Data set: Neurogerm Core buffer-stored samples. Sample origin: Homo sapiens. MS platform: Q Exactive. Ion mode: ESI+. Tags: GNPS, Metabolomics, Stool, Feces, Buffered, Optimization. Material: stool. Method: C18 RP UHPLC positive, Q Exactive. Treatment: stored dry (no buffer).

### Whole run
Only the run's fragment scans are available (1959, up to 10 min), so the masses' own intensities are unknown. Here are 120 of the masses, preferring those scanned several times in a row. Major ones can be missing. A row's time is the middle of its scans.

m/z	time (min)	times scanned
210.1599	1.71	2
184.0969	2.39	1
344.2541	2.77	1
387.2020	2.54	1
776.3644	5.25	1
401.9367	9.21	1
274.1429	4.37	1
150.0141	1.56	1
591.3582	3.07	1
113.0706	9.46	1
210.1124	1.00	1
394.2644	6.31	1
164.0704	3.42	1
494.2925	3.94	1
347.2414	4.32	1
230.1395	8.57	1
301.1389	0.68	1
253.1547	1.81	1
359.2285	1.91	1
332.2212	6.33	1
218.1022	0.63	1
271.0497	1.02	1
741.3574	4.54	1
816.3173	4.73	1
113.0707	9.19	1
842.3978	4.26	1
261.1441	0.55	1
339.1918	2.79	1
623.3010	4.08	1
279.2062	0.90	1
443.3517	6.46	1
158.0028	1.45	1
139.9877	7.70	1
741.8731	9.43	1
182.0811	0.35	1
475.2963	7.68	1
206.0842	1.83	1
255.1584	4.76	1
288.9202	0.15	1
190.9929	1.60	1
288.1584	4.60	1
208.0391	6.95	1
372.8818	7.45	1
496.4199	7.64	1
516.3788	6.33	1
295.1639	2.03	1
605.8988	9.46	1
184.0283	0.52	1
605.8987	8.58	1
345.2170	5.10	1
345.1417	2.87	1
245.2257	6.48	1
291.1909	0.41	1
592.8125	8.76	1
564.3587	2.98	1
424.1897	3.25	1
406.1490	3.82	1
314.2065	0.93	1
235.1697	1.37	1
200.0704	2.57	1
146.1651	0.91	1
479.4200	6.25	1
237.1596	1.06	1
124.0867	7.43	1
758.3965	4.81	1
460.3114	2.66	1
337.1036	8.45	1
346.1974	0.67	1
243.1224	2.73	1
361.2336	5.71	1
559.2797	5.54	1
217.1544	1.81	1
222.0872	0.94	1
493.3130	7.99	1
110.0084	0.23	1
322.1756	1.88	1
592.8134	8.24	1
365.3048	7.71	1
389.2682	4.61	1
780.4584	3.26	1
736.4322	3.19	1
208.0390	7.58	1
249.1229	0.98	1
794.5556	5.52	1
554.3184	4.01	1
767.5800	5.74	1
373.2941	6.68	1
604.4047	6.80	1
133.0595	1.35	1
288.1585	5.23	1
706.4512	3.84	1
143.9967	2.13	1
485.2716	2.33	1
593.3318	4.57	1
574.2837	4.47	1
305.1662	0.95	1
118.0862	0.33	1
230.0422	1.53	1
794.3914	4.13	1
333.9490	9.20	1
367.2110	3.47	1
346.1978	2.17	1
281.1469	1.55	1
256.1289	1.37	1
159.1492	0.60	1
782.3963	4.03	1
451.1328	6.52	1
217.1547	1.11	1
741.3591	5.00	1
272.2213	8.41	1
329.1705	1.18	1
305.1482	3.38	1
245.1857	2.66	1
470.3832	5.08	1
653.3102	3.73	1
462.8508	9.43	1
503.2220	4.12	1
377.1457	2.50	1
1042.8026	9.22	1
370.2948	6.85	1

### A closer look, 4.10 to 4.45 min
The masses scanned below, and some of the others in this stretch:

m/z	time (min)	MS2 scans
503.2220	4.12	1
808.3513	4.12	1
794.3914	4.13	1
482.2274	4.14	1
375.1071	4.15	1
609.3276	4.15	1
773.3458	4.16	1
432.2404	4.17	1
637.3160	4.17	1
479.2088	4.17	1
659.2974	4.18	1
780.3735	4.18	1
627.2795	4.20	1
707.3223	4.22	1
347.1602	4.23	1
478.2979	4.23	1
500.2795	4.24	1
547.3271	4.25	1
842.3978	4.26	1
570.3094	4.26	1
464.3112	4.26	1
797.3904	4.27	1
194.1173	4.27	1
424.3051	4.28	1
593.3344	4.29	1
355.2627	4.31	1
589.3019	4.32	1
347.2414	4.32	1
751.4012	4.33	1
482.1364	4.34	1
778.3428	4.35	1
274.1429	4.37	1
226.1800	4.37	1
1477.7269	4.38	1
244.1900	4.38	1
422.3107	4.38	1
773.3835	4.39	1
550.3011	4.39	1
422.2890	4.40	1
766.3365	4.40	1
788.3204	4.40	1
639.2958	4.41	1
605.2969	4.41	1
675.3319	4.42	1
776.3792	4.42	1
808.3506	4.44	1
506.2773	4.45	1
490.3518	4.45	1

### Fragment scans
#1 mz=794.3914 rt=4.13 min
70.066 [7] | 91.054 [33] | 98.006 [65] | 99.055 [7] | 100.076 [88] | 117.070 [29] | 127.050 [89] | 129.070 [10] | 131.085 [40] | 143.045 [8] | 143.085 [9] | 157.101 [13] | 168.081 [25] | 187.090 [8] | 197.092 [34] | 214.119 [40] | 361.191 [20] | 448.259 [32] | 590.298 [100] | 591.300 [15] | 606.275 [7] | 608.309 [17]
By mass alone: 157.101 C12H13+, 143.085 C11H11+, 143.045 C5H7N2O3+, 131.085 C10H11+, 129.070 C10H9+, 127.050 C5H7N2O2+, 117.070 C9H9+, 100.076 C5H10NO+, 99.055 C4H7N2O+, 91.054 C7H7+, 70.066 C4H8N+. Often a marker: 91.054 (benzyl or tropylium); isomers are possible.

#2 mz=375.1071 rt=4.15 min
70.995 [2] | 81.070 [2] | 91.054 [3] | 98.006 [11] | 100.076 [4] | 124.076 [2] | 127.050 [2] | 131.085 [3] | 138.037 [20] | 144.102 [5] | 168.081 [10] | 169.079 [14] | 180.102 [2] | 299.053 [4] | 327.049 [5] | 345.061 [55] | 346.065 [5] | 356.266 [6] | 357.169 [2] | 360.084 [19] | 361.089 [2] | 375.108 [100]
Likely formula C19H18O8 ([M+H]+, ion C19H19O8+). Estimated probability 0.91. Likely class: Flavonoids.
Chance of each structure for C19H18O8 [M+H]+:
- Ternatin, COc1cc(-c2oc3c(OC)c(OC)cc(O)c3c(=O)c2OC)ccc1O 0.07
- skullcapflavone II, COc1cccc(O)c1-c1cc(=O)c2c(O)c(OC)c(OC)c(OC)c2o1 0.06
- Diplotrin A, COc1cc(O)c(-c2oc3c(OC)c(OC)ccc3c(=O)c2OC)cc1O 0.05
- something else 0.82
Peaks:
- 91.054: C7H7+
- 131.085: C10H11+
- 299.053: C16H11O6+ loss of C3H8O2
- 327.049: C17H11O7+
- 345.061: C17H13O8+ loss of C2H6
- 360.084: C18H16O8+•
- 375.108: C19H19O8+ precursor

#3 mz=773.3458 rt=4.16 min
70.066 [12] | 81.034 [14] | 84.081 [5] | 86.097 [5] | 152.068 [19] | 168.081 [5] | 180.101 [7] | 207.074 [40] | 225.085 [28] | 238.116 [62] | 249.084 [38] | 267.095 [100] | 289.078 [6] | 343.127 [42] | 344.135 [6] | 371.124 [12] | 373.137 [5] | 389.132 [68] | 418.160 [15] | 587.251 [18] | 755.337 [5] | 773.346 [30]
By mass alone: 81.034 C5H5O+, 70.066 C4H8N+.

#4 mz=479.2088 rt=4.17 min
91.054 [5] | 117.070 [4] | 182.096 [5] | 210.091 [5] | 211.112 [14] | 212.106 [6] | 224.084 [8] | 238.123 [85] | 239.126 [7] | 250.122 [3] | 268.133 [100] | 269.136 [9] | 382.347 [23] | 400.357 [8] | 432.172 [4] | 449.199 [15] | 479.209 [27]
Likely formula C28H31ClN2O3 ([M+H]+, ion C28H32ClN2O3+). Estimated probability 0.98.
Peaks:
- 91.054: C7H7+
- 182.096: C13H12N+
- 210.091: C14H12NO+
- 211.112: C15H15O+
- 212.106: C14H14NO+
- 224.084: C12H15ClNO+
- 238.123: C16H16NO+
- 268.133: C17H18NO2+
- 432.172: C27H27ClNO2+ loss of CH5NO
- 449.199: C27H30ClN2O2+ loss of CH2O
- 479.209: C28H32ClN2O3+ precursor

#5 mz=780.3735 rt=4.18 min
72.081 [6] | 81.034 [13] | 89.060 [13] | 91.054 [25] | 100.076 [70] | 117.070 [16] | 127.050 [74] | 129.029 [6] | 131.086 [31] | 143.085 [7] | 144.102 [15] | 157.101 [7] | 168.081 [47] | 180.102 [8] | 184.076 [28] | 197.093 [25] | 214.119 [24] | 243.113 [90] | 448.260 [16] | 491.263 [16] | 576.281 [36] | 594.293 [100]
By mass alone: 157.101 C12H13+, 144.102 C7H14NO2+, 143.085 C11H11+, 131.086 C10H11+, 127.050 C5H7N2O2+, 117.070 C9H9+, 100.076 C5H10NO+, 91.054 C7H7+, 89.060 C4H9O2+, 81.034 C5H5O+, 72.081 C4H10N+. Often a marker: 91.054 (benzyl or tropylium); isomers are possible.

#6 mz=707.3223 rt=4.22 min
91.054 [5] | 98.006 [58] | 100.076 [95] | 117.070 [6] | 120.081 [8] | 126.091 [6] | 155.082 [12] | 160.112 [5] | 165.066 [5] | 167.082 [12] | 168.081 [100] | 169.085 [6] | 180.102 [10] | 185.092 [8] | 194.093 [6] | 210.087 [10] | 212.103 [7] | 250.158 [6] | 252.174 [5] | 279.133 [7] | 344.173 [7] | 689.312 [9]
By mass alone: 160.112 C11H14N+, 155.082 C7H11N2O2+, 126.091 C7H12NO+, 120.081 C8H10N+, 117.070 C9H9+, 100.076 C5H10NO+, 91.054 C7H7+.

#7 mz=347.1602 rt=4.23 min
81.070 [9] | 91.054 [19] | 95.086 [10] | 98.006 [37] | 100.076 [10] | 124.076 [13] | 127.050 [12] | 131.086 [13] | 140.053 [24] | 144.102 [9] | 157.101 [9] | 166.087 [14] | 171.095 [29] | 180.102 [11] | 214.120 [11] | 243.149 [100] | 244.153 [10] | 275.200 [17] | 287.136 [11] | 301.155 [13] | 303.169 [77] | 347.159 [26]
Likely formula C18H22N2O5 ([M+H]+, ion C18H23N2O5+). Estimated probability 0.72.
Peaks:
- 81.070: C6H9+
- 91.054: C7H7+
- 95.086: C7H11+
- 100.076: C5H10NO+
- 124.076: C7H10NO+
- 127.050: C5H7N2O2+
- 131.086: C10H11+
- 144.102: C7H14NO2+
- 157.101: C12H13+
- 166.087: C9H12NO2+
- 180.102: C10H14NO2+
- 243.149: C15H19N2O+
- 301.155: C17H21N2O3+ loss of CH2O2
- 303.169: C17H23N2O3+ loss of CO2
- 347.159: C18H23N2O5+ precursor

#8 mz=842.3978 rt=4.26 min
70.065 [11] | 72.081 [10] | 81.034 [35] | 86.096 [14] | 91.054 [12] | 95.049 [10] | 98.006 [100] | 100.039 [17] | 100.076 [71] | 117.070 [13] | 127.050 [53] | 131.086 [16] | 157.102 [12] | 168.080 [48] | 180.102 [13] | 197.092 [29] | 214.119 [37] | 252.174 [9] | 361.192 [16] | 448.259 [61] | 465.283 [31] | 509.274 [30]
By mass alone: 157.102 C12H13+, 131.086 C10H11+, 127.050 C5H7N2O2+, 117.070 C9H9+, 100.076 C5H10NO+, 100.039 C4H6NO2+, 91.054 C7H7+, 86.096 C5H12N+, 81.034 C5H5O+, 72.081 C4H10N+, 70.065 C4H8N+.

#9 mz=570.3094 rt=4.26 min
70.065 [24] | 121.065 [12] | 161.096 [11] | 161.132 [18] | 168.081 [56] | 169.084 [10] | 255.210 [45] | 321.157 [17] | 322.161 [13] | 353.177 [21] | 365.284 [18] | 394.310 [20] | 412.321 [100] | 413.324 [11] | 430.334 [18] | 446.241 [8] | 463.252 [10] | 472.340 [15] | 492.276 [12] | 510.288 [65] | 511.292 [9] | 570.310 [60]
Likely formula C29H47NO8S ([M+H]+, ion C29H48NO8S+). Estimated probability 0.92. Likely class: Steroids and steroid derivatives.
Peaks:
- 70.065: C4H8N+
- 121.065: C8H9O+
- 161.096: C11H13O+
- 161.132: C12H17+
- 168.081: C12H10N+
- 255.210: C19H27+
- 321.157: C17H23NO5+•
- 353.177: C19H29O4S+
- 365.284: C26H37O+
- 394.310: C27H40NO+
- 412.321: C27H42NO2+
- 463.252: C26H39O5S+
- 472.340: C29H46NO4+ loss of H2O4S
- 492.276: C27H42NO5S+ loss of C2H6O3
- 510.288: C27H44NO6S+ loss of C2H4O2
- 570.310: C29H48NO8S+ precursor

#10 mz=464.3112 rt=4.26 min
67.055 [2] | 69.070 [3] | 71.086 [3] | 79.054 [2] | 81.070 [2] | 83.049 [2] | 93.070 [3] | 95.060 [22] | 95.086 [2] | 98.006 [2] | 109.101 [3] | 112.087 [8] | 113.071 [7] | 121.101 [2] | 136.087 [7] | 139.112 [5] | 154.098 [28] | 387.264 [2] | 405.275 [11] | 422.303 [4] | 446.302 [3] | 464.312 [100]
Losses from the precursor: H2O to 446.302, C2H2O to 422.303. Candidate ion formulas, none certain: C25H42N3O5+ 0.86. If right, neutral C25H41N3O5, [M+H]+. Under C25H42N3O5+: assigned product ions: 446.302 C25H40N3O4+, 405.275 C23H37N2O4+, 387.264 C23H35N2O3+, 154.098 C7H12N3O+, 139.112 C9H15O+, 136.087 C7H10N3+, 121.101 C9H13+, 113.071 C5H9N2O+, 112.087 C5H10N3+, 109.101 C8H13+, 95.086 C7H11+, 95.060 C5H7N2+, 93.070 C7H9+, 83.049 C5H7O+, 81.070 C6H9+, 79.054 C6H7+, 71.086 C5H11+, 69.070 C5H9+, 67.055 C5H7+.

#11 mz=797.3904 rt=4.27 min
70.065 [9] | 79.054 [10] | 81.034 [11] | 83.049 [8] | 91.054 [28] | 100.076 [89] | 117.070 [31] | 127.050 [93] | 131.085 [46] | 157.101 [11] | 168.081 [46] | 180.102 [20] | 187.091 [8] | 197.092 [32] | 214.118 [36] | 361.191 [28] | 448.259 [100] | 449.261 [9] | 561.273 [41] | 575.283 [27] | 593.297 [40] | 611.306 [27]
By mass alone: 168.081 C12H10N+, 157.101 C12H13+, 131.085 C10H11+, 127.050 C5H7N2O2+, 117.070 C9H9+, 100.076 C5H10NO+, 91.054 C7H7+, 83.049 C5H7O+, 81.034 C5H5O+, 79.054 C6H7+, 70.065 C4H8N+. Often a marker: 91.054 (benzyl or tropylium); isomers are possible.

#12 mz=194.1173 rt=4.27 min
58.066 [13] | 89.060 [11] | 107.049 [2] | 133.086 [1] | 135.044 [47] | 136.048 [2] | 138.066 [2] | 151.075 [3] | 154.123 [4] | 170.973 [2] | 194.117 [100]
Ion formula C11H16NO2+; adduct and structure open. Estimated probability 0.99.
Chance of each structure for C11H16NO2 [M]+:
- (4-carboxyphenyl)methyl-trimethylazanium, C[N+](C)(C)Cc1ccc(C(=O)O)cc1 0.15
- C[N+](C)(C)CC(=O)c1ccc(O)cc1 (in silico) 0.07
- something else 0.78
Peaks:
- 58.066: C3H8N+
- 135.044: C8H7O2+ loss of C3H9N
- 151.075: C9H11O2+ loss of C2H5N
- 194.117: C11H16NO2+ precursor

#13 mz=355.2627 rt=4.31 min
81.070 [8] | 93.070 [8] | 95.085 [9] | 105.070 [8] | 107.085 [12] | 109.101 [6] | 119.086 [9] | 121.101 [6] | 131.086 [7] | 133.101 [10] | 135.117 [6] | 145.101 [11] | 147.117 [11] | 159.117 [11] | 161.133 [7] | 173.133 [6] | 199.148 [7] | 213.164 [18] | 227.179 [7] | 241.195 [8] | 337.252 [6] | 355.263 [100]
Ion formula C24H35O2+; adduct and structure open. Estimated probability 1.00. Likely class: Steroids and steroid derivatives.
Peaks:
- 81.070: C6H9+
- 93.070: C7H9+
- 95.085: C7H11+
- 105.070: C8H9+
- 107.085: C8H11+
- 109.101: C8H13+
- 119.086: C9H11+
- 121.101: C9H13+
- 131.086: C10H11+
- 133.101: C10H13+
- 135.117: C10H15+
- 145.101: C11H13+
- 147.117: C11H15+
- 159.117: C12H15+
- 161.133: C12H17+
- 173.133: C13H17+
- 199.148: C15H19+
- 213.164: C16H21+
- 227.179: C17H23+
- 241.195: C18H25+
- 337.252: C24H33O+ loss of H2O
- 355.263: C24H35O2+ precursor

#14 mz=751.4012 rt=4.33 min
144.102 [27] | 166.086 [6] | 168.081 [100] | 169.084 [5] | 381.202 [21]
By mass alone: 144.102 C7H14NO2+. Candidate ion formulas, none certain: C38H59N2O13+ 0.15.

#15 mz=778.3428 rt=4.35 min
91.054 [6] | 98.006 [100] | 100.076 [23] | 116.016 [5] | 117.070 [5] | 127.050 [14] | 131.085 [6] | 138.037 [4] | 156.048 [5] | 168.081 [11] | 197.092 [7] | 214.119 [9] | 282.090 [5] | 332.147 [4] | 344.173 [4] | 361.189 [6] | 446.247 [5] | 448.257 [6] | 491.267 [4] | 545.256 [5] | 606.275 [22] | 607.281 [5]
Likely formula C39H51N7O6S2 ([M+H]+, ion C39H52N7O6S2+). Estimated probability 0.97. Likely class: Carboxylic acids and derivatives.
Chance of each structure for C39H51N7O6S2 [M+H]+:
- CC(C)(O)c1nc(CNC(=O)NC(CCN2CCOCC2)C(=O)NC(CCC(Cc2ccccc2)NC(=O)OCc2cncs2)Cc2ccccc2)cs1 (in silico) 0.09
- CN(Cc1csc(C(C)(C)O)n1)C(=O)NC(CCN1CCOCC1)C(=O)NC(CCC(NC(=O)OCc1cncs1)c1ccccc1)Cc1ccccc1 (in silico) 0.03
- something else 0.88
Peaks:
- 91.054: C7H7+
- 98.006: C4H4NS+
- 100.076: C5H10NO+
- 116.016: C4H6NOS+
- 117.070: C9H9+
- 127.050: C5H7N2O2+
- 131.085: C10H11+
- 138.037: C7H8NS+
- 156.048: C7H10NOS+
- 197.092: C9H13N2O3+
- 214.119: C9H16N3O3+
- 282.090: C12H16N3O3S+

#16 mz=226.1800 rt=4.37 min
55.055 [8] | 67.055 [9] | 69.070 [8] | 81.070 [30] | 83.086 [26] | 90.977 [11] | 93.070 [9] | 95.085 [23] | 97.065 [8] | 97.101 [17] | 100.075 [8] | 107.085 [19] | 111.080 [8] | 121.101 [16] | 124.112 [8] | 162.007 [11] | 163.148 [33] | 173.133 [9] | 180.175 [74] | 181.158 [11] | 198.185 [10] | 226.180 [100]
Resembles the [M+H-H2O]+ spectrum of FA 13:1;O2 (m/z 227.1642); the precursor differs by +HN -O. (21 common, 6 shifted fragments) That gives C13H24NO2+. Most simply O replaced by NH (such as acid to amide), position undetermined. The formula is firmer than the structure.
Peaks:
- 55.055: C4H7+
- 67.055: C5H7+
- 69.070: C5H9+
- 81.070: C6H9+
- 83.086: C6H11+
- 93.070: C7H9+
- 95.085: C7H11+
- 97.065: C6H9O+
- 97.101: C7H13+
- 100.075: C5H10NO+
- 107.085: C8H11+
- 111.080: C7H11O+
- 121.101: C9H13+
- 124.112: C8H14N+
- 163.148: C12H19+ loss of CH5NO2
- 180.175: C12H22N+ loss of CH2O2
- 181.158: C12H21O+ loss of CH3NO
- 226.180: C13H24NO2+ precursor

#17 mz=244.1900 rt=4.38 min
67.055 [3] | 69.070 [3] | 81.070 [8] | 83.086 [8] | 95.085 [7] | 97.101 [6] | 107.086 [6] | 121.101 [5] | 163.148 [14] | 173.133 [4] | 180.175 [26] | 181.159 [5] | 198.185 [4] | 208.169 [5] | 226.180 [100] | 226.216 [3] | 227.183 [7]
Likely formula C13H25NO3 ([M+H]+, ion C13H26NO3+). Estimated probability 0.98. Likely class: Fatty Acyls.
Chance of each structure for C13H25NO3 [M+H]+:
- 13-amino-13-oxotridecanoic acid, NC(=O)CCCCCCCCCCCC(=O)O (in silico) 0.21
- something else 0.79
Peaks:
- 81.070: C6H9+
- 83.086: C6H11+
- 95.085: C7H11+
- 97.101: C7H13+
- 107.086: C8H11+
- 121.101: C9H13+
- 163.148: C12H19+
- 180.175: C12H22N+ loss of CH2O2 + H2O
- 181.159: C12H21O+ loss of CH5NO2
- 208.169: C13H22NO+ loss of 2 H2O
- 226.180: C13H24NO2+ loss of H2O

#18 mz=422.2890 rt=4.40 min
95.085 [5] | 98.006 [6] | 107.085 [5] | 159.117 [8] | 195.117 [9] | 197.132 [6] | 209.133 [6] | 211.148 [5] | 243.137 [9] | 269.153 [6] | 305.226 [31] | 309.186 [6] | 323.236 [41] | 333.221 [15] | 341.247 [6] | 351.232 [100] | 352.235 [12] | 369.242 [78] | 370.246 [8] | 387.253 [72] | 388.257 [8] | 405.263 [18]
Tentatively 3a-7,12-diketo-cholanic-acid, CC(CCC(=O)O)C1CCC2C3C(=O)CC4CC(O)CCC4(C)C3CC(=O)C12C or a related isomer (C24H36O5, [M+NH4]+). Estimated probability 0.64. Likely class: Steroids and steroid derivatives.
Chance of each structure for C24H36O5 [M+NH4]+:
- 3a-7,12-diketo-cholanic-acid, CC(CCC(=O)O)C1CCC2C3C(=O)CC4CC(O)CCC4(C)C3CC(=O)C12C 0.34
- 3alpha-Hydroxy-1,7-dioxo-5beta-cholan-24-oic Acid, CC(CCC(=O)O)C1CCC2C3C(=O)CC4CC(O)CC(=O)C4(C)C3CCC12C 0.05
- CC(CCC(=O)O)C1CCC2C3CC(=O)C4CC(=O)CCC4(C)C3CC(O)C12C 0.03
- something else 0.58
Peaks:
- 95.085: C7H11+
- 107.085: C8H11+
- 159.117: C12H15+
- 195.117: C15H15+
- 197.132: C15H17+
- 209.133: C16H17+
- 211.148: C16H19+
- 305.226: C23H29+
- 309.186: C21H25O2+
- 323.236: C23H31O+
- 333.221: C24H29O+
- 341.247: C23H33O2+
- 351.232: C24H31O2+
- 369.242: C24H33O3+ loss of 2 H2O + NH3
- 387.253: C24H35O4+ loss of H2O + NH3
- 405.263: C24H37O5+ loss of NH3

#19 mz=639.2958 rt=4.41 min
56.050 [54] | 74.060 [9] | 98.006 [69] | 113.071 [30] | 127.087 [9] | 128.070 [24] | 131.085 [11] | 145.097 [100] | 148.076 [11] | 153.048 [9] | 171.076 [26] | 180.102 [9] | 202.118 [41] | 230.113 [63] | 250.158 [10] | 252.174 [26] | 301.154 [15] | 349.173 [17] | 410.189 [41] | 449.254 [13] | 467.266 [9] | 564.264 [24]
Losses from the precursor: C2H5NO2 to 564.264. By mass alone: 171.076 C7H11N2O3+, 145.097 C6H13N2O2+, 131.085 C10H11+, 128.070 C6H10NO2+, 127.087 C6H11N2O+, 113.071 C5H9N2O+, 74.060 C3H8NO+, 56.050 C3H6N+.

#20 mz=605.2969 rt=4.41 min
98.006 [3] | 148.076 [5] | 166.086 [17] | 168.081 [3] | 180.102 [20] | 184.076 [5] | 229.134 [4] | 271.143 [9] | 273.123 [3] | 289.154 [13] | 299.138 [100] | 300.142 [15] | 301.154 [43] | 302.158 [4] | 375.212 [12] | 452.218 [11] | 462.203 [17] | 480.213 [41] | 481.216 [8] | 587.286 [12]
Likely formula C33H40N4O7 ([M+H]+, ion C33H41N4O7+). Estimated probability 0.93. Likely class: Tetrapyrroles and derivatives.
Peaks:
- 148.076: C9H10NO+
- 166.086: C9H12NO2+
- 180.102: C10H14NO2+
- 184.076: C12H10NO+
- 229.134: C14H17N2O+
- 271.143: C16H19N2O2+
- 289.154: C16H21N2O3+
- 299.138: C17H19N2O3+
- 301.154: C17H21N2O3+
- 452.218: C25H30N3O5+
- 462.203: C26H28N3O5+
- 480.213: C26H30N3O6+
- 587.286: C33H39N4O6+ loss of H2O

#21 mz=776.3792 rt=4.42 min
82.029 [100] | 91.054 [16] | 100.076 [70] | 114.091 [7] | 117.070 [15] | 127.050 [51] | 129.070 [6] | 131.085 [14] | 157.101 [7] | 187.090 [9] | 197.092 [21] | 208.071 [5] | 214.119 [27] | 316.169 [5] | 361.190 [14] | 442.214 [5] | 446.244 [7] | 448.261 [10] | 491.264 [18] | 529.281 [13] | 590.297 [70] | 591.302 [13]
By mass alone: 157.101 C12H13+, 131.085 C10H11+, 129.070 C10H9+, 127.050 C5H7N2O2+, 117.070 C9H9+, 114.091 C6H12NO+, 100.076 C5H10NO+, 91.054 C7H7+, 82.029 C4H4NO+. Often a marker: 91.054 (benzyl or tropylium); isomers are possible.

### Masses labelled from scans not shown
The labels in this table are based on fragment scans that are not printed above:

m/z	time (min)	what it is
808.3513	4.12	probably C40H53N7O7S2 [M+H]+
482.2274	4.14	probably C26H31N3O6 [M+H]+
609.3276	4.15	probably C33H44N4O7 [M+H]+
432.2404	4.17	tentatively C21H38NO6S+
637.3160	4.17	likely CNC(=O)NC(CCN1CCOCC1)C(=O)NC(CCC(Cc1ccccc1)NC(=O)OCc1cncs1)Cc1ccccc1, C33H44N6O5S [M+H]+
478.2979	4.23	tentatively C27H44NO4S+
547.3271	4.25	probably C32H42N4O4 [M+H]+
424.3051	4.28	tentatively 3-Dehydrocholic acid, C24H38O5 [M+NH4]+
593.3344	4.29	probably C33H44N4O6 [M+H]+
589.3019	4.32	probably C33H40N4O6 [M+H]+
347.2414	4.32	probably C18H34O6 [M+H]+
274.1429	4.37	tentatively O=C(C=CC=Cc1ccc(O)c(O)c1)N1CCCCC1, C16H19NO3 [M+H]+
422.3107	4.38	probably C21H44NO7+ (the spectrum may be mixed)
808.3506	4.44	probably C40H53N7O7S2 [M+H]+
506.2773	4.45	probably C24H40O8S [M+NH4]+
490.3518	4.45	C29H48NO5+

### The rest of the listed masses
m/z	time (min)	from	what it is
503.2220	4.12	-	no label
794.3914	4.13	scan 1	no label
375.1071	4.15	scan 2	probably C19H18O8 [M+H]+
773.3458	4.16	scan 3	no label
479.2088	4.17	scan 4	probably C28H31ClN2O3 [M+H]+
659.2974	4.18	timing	probably [M+Na]+ of the molecule that gives 637.3160 (C33H44N6O5S)
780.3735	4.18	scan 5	no label
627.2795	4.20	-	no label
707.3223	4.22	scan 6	no label
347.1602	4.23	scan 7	probably C18H22N2O5 [M+H]+
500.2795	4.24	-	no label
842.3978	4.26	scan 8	no label
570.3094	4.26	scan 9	probably C29H47NO8S [M+H]+
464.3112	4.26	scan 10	no label
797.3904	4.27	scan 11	no label
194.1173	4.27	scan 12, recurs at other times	C11H16NO2+ (perhaps background, or a peak's tail)
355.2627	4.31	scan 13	C24H35O2+
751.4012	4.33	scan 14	no label
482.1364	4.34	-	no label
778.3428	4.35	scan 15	probably C39H51N7O6S2 [M+H]+
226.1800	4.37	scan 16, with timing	probably [M+H-H2O]+ of the molecule that gives 244.1900 (C13H25NO3)
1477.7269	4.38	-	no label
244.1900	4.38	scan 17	probably C13H25NO3 [M+H]+
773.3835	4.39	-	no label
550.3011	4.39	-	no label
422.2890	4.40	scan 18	tentatively 3a-7,12-diketo-cholanic-acid or an isomer, C24H36O5 [M+NH4]+
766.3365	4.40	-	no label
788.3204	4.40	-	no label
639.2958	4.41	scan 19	no label
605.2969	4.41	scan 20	probably C33H40N4O7 [M+H]+
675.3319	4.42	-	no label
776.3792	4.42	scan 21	no label

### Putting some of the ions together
- At 4.17 min, 2 masses probably come from one molecule, likely CNC(=O)NC(CCN1CCOCC1)C(=O)NC(CCC(Cc1ccccc1)NC(=O)OCc1cncs1)Cc1ccccc1 (C33H44N6O5S): 637.3160 [M+H]+ and 659.2974 [M+Na]+.
- At 4.38 min, 2 masses probably come from one molecule, C13H25NO3: 244.1900 [M+H]+ and 226.1800 [M+H-H2O]+.